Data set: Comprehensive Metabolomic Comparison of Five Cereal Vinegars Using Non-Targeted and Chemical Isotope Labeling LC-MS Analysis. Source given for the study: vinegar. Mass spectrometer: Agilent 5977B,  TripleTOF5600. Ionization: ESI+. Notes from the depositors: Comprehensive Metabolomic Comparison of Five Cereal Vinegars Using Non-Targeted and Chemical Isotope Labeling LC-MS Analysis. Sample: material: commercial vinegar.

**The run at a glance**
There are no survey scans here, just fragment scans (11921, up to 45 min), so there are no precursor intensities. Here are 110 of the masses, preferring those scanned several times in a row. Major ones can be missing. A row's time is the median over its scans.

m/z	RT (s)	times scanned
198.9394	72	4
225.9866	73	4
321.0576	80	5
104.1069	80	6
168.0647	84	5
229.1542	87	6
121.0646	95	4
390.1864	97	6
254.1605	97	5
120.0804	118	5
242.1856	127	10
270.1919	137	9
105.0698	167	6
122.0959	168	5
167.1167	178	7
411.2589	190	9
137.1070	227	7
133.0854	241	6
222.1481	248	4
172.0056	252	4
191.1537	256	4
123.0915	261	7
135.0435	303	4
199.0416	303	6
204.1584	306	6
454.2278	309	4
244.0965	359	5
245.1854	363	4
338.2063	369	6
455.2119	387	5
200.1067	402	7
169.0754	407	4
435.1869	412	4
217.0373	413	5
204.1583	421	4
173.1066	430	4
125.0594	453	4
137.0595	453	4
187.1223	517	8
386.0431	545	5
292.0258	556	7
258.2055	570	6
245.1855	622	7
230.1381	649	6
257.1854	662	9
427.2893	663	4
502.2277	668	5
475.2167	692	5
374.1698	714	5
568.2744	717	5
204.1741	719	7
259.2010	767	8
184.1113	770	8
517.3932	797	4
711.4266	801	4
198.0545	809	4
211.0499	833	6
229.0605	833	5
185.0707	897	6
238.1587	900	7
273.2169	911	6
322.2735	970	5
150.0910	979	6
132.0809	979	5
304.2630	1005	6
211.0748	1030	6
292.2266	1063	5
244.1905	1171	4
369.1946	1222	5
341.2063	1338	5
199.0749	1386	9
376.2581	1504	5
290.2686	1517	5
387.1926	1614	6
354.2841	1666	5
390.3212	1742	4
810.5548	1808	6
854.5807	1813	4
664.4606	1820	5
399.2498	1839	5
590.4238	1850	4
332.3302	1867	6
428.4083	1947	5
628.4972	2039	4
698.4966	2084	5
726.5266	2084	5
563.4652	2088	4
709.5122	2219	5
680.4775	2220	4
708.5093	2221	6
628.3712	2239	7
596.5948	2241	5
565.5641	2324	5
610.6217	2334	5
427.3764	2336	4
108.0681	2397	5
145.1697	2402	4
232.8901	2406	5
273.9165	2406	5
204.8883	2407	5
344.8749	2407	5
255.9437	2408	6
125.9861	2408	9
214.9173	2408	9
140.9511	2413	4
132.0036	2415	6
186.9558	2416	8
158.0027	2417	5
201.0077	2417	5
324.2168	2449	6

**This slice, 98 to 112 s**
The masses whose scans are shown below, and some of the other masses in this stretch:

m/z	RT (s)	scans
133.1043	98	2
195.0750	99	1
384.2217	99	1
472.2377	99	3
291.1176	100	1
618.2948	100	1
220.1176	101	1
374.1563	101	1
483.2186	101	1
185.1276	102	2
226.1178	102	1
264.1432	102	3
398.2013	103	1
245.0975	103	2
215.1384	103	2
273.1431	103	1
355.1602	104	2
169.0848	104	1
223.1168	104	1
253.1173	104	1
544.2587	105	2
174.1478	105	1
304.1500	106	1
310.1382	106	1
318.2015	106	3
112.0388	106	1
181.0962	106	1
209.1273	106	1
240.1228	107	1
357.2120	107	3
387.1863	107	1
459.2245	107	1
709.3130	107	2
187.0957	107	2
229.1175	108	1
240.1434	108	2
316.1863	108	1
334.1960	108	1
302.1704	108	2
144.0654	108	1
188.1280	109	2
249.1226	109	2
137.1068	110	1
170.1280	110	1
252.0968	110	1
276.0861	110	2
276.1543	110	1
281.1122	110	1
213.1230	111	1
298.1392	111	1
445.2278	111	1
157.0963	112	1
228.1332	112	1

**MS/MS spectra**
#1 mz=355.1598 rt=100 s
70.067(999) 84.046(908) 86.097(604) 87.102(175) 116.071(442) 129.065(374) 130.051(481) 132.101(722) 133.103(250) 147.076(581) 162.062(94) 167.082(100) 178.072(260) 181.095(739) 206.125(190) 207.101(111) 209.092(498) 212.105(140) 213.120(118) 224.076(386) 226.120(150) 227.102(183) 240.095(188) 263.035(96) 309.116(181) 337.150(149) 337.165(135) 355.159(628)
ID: Mass differences fit H2O to 337.150, C5H7NO3 to 226.120. Assigned ions: 132.101 C6H14NO2+, 86.097 C5H12N+. Likely formula C15H22N4O6 ([M+H]+, ion C15H23N4O6+).
Chance of each structure:
  Glu-Pro-Gln, NC(=O)CCC(NC(=O)C1CCCN1C(=O)C(N)CCC(=O)O)C(=O)O as [M+H-H2O]+ 19%
  NC(=O)CCC(NC(=O)C1CCCN1C(=O)C1CCC(=O)N1)C(=O)O as [M+H]+ (in silico) 15%
  not listed 66%

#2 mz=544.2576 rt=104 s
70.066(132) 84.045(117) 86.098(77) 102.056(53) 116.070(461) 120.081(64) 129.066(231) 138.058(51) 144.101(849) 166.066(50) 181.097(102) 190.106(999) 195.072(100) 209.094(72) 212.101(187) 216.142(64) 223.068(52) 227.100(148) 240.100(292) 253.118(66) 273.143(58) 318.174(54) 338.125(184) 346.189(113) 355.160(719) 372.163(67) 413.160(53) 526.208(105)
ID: Fragments with one fitting formula: 129.066 C5H9N2O2+, 120.081 C8H10N+, 116.070 C5H10NO2+, 84.045 C4H6NO+, 70.066 C4H8N+.

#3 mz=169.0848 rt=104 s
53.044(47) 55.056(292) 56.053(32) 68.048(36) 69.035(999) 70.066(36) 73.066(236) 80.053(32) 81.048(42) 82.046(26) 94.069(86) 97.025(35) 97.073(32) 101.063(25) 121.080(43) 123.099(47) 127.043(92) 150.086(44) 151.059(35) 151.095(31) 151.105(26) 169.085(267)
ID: Best ion formula, uncertain: C9H13O3+. The call may need more than this one scan. Some main peaks are unassigned, so the spectrum may be mixed.

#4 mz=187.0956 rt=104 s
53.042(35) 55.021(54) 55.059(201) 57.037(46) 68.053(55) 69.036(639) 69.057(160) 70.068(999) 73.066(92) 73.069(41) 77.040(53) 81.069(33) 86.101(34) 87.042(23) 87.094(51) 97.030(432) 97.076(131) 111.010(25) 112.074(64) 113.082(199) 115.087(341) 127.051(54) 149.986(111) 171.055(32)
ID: Best ion formula, uncertain: C9H15O4+. Another ion of the same compound would help confirm this. Some main peaks are unassigned, so the spectrum may be mixed.

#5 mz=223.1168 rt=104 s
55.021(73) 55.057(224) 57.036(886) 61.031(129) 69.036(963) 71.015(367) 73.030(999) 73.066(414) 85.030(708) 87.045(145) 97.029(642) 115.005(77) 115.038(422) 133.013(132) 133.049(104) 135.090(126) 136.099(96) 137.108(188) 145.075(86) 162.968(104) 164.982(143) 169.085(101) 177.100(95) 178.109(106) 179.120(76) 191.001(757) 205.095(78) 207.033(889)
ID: Mass differences fit 3 H2O to 169.085. Best ion formula, uncertain: C9H19O6+. Another ion of the same compound would help confirm this. Some main peaks are unassigned, so the spectrum may be mixed.

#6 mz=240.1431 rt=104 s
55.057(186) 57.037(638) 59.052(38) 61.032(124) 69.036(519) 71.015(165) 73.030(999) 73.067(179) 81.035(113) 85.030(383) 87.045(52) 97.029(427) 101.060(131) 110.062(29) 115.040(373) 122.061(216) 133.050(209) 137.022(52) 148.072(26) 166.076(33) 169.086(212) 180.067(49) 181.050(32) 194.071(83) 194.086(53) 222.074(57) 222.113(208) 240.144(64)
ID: Best ion formula, uncertain: C9H22NO6+. Another ion of the same compound would help confirm this. Some main peaks are unassigned, so the spectrum may be mixed.

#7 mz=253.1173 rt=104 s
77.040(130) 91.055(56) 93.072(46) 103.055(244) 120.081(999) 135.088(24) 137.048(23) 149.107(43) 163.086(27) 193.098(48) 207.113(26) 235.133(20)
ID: Fragments: 120.081 C8H10N+, 103.055 C8H7+, 77.040 C6H5+. Ion formula C12H17N2O4+; adduct and structure open. Class: Carboxylic acids and derivatives.

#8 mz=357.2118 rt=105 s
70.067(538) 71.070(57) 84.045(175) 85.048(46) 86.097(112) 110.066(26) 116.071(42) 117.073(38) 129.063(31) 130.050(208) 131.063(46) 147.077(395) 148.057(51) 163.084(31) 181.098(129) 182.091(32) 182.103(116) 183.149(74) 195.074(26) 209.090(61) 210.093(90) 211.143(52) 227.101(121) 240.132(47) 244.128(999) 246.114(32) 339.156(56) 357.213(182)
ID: Ion formula C16H29N4O5+; adduct and structure open. This scan alone may not settle the call.

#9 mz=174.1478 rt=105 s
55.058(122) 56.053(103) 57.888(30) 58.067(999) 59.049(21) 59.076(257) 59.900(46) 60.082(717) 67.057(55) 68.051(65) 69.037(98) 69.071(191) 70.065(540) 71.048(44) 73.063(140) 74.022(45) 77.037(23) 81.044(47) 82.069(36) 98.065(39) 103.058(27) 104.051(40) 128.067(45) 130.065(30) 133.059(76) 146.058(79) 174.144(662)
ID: Fragments with one fitting formula: 70.065 C4H8N+. Often a marker: 70.065 (proline immonium); isomers are possible.

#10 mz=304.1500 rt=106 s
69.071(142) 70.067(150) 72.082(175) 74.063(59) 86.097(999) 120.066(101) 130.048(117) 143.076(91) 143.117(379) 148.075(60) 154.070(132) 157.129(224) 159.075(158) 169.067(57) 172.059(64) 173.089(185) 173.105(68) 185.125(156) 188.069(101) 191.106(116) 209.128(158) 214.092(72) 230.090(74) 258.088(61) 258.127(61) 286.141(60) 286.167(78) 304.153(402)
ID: Fragments with one fitting formula: 120.066 C4H10NO3+, 86.097 C5H12N+, 72.082 C4H10N+, 69.071 C5H9+. Often a marker: 86.097 (leucine or isoleucine immonium); isomers are possible.

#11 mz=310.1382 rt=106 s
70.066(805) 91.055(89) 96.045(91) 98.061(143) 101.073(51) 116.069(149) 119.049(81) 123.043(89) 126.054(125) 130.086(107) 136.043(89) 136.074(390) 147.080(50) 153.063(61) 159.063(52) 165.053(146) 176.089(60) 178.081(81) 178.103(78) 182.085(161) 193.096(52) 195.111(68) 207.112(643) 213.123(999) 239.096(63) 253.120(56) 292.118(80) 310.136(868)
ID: Best ion formula, uncertain: C12H21N3NaO5+. The call may need more than this one scan.

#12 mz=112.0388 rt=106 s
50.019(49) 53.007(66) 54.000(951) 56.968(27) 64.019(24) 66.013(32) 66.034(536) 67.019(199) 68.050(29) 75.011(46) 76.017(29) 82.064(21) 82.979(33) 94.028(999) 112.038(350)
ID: Peaks explained: 94.028 C5H4NO+, 67.019 C4H3O+, 66.034 C4H4N+. Likely formula C5H5NO2 ([M+H]+, ion C5H6NO2+). Class: Pyridines and derivatives.

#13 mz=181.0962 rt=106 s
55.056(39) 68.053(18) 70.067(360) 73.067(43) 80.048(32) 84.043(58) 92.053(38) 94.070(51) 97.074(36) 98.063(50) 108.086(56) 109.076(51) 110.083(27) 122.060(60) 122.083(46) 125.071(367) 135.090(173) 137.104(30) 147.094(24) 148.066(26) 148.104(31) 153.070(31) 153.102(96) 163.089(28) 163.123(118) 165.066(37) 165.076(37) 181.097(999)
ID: Mass differences fit CO to 153.102. Peaks explained: 165.066 C8H9N2O2+, 153.102 C8H13N2O+, 125.071 C6H9N2O+, 122.060 C7H8NO+, 109.076 C6H9N2+, 80.048 C5H6N+. Ion formula C9H13N2O2+; adduct and structure open.

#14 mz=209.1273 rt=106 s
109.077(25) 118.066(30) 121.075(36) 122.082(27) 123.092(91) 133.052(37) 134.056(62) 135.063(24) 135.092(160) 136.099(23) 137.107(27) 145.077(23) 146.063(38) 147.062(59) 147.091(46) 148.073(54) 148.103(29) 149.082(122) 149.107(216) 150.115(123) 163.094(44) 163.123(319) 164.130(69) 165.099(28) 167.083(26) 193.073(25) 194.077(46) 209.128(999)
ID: Assigned ions: 163.123 C10H15N2+, 149.107 C9H13N2+. Ion formula C11H17N2O2+; adduct and structure open.

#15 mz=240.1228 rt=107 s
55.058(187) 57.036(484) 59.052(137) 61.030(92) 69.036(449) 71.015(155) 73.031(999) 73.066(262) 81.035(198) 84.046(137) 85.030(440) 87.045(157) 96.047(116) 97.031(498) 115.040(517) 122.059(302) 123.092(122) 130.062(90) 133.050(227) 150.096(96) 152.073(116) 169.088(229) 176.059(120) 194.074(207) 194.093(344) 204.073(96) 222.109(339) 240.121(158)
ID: Best ion formula, uncertain: C12H18NO4+. The call may need more than this one scan. Some main peaks are unassigned, so the spectrum may be mixed.

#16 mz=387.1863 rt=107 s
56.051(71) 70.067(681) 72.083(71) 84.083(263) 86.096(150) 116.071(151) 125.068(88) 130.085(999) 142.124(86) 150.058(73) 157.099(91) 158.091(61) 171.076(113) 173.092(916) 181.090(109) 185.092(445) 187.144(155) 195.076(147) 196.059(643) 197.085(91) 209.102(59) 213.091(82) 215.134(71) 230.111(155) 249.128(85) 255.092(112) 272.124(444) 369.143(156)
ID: Fragments with one fitting formula: 173.092 C7H13N2O3+, 142.124 C8H16NO+, 116.071 C5H10NO2+, 86.096 C5H12N+.

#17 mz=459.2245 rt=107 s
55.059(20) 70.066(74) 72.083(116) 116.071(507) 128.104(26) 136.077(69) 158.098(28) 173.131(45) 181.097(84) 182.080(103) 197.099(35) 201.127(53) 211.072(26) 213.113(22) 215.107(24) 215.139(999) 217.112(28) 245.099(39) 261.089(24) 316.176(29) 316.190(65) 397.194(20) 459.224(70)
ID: Fragments with one fitting formula: 116.071 C5H10NO2+, 70.066 C4H8N+.

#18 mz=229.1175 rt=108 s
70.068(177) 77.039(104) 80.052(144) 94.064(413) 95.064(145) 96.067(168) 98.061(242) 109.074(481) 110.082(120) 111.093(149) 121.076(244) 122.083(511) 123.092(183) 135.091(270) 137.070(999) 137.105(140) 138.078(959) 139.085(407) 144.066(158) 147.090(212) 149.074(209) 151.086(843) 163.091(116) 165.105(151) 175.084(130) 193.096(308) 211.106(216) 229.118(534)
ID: Fragment formulas: 151.086 C8H11N2O+, 135.091 C8H11N2+, 121.076 C7H9N2+, 94.064 C6H8N+. Likely formula C10H16N2O4 ([M+H]+, ion C10H17N2O4+). Class: Diazines.
Chance of each structure for C10H16N2O4 [M+H]+:
  1-(5,6-dimethylpyrazin-2-yl)butane-1,2,3,4-tetrol, Cc1ncc(C(O)C(O)C(O)CO)nc1C 19%
  not listed 81%

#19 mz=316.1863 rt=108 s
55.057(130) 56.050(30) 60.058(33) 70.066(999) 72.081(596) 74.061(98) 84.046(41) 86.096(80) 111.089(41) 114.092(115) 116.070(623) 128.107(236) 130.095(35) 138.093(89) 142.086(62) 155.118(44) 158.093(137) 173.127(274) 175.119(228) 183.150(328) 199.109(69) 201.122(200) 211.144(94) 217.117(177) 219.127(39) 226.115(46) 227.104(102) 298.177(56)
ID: Peaks explained: 201.122 C9H17N2O3+, 183.150 C10H19N2O+, 128.107 C7H14NO+, 116.070 C5H10NO2+, 72.081 C4H10N+, 70.066 C4H8N+. Likely formula C14H25N3O5 ([M+H]+, ion C14H26N3O5+).

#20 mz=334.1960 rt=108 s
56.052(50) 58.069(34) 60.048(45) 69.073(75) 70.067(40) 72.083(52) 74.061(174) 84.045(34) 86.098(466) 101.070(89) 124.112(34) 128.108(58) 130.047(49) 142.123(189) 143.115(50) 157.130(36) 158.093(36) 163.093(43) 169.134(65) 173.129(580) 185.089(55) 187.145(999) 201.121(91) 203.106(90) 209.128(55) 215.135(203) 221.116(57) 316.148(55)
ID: Assigned product ions: 187.145 C9H19N2O2+, 173.129 C8H17N2O2+, 142.123 C8H16NO+, 86.098 C5H12N+. Tentatively Leu-Thr-Thr, CC(C)CC(N)C(=O)NC(C(=O)NC(C(=O)O)C(C)O)C(C)O or a related isomer (C14H27N3O6, [M+H]+).
Chance of each structure for C14H27N3O6 [M+H]+:
  Leu-Thr-Thr, CC(C)CC(N)C(=O)NC(C(=O)NC(C(=O)O)C(C)O)C(C)O 28%
  Ile-Thr-Thr, CCC(C)C(N)C(=O)NC(C(=O)NC(C(=O)O)C(C)O)C(C)O 8%
  not listed 64%

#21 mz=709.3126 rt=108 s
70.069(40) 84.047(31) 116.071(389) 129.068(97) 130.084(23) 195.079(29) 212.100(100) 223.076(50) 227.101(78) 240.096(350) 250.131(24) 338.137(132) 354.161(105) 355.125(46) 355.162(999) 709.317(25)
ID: Elutes with scan 1, and the two masses fit one molecule, C15H22N4O6, as [M+H]+ there and [2M+H]+ here. The ion is then C30H45N8O12+.

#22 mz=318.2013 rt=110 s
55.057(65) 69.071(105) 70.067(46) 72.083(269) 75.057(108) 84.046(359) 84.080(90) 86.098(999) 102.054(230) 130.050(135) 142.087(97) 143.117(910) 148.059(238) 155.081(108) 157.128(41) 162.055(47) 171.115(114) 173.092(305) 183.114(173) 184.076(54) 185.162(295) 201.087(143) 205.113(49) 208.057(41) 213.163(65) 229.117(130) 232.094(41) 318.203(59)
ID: Fragment formulas: 143.117 C7H15N2O+, 86.098 C5H12N+, 84.046 C4H6NO+. Likely formula C14H27N3O5 ([M+H]+, ion C14H28N3O5+).
Chance of each structure for C14H27N3O5 [M+H]+:
  Leu-Val-Ser, CC(C)CC(N)C(=O)NC(C(=O)NC(CO)C(=O)O)C(C)C 13%
  Ile-Val-Ser, CCC(C)C(N)C(=O)NC(C(=O)NC(CO)C(=O)O)C(C)C 7%
  Leu-Ser-Val, CC(C)CC(N)C(=O)NC(CO)C(=O)NC(C(=O)O)C(C)C 7%
  Val-Leu-Ser, CC(C)CC(NC(=O)C(N)C(C)C)C(=O)NC(CO)C(=O)O 5%
  Val-Ile-Ser, CCC(C)C(NC(=O)C(N)C(C)C)C(=O)NC(CO)C(=O)O 4%
  not listed 64%

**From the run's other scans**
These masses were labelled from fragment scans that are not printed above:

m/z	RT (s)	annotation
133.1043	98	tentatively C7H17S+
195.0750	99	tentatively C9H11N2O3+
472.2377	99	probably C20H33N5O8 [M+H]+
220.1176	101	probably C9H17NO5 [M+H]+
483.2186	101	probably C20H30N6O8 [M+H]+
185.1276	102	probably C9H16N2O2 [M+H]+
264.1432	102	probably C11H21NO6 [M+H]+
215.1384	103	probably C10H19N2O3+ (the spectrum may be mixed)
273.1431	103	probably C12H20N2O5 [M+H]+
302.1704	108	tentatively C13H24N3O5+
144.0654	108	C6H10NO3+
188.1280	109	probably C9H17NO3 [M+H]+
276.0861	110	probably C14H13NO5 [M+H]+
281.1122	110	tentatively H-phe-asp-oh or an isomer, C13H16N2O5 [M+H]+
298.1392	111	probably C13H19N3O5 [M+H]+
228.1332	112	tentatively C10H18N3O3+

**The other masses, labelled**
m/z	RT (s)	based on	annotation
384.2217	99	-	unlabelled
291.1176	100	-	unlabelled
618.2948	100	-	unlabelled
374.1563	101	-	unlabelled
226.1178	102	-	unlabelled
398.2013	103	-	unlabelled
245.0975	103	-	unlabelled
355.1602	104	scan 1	probably C15H22N4O6 [M+H]+
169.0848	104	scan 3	tentatively C9H13O3+ (the spectrum may be mixed)
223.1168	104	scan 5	tentatively C9H19O6+ (the spectrum may be mixed)
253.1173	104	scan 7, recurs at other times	C12H17N2O4+ (perhaps background, or a peak's tail)
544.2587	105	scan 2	unlabelled
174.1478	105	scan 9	unlabelled
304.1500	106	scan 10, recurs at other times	unlabelled (perhaps background, or a peak's tail)
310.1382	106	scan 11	tentatively C12H21N3NaO5+
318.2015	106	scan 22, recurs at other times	probably C14H27N3O5 [M+H]+ (perhaps background, or a peak's tail)
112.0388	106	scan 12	probably C5H5NO2 [M+H]+
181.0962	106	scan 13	probably C9H13N2O2+
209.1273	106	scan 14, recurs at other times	C11H17N2O2+ (perhaps background, or a peak's tail)
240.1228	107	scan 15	tentatively C12H18NO4+ (the spectrum may be mixed)
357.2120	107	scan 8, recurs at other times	probably C16H29N4O5+ (perhaps background, or a peak's tail)
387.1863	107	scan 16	unlabelled
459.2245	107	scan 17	unlabelled
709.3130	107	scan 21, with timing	probably [2M+H]+ of the molecule that gives 355.1602 (C15H22N4O6)
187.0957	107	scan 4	tentatively C9H15O4+ (the spectrum may be mixed)
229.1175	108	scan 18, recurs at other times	probably C10H16N2O4 [M+H]+ (perhaps background, or a peak's tail)
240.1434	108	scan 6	tentatively C9H22NO6+ (the spectrum may be mixed)
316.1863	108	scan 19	probably C14H25N3O5 [M+H]+
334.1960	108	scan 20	tentatively Leu-Thr-Thr or an isomer, C14H27N3O6 [M+H]+
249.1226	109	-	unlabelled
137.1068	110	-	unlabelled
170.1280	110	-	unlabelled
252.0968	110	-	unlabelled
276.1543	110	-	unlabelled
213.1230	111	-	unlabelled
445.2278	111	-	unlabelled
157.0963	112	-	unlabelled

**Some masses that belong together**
- At 104 s, 2 masses probably come from one molecule, C15H22N4O6: 355.1602 [M+H]+ and 709.3130 [2M+H]+.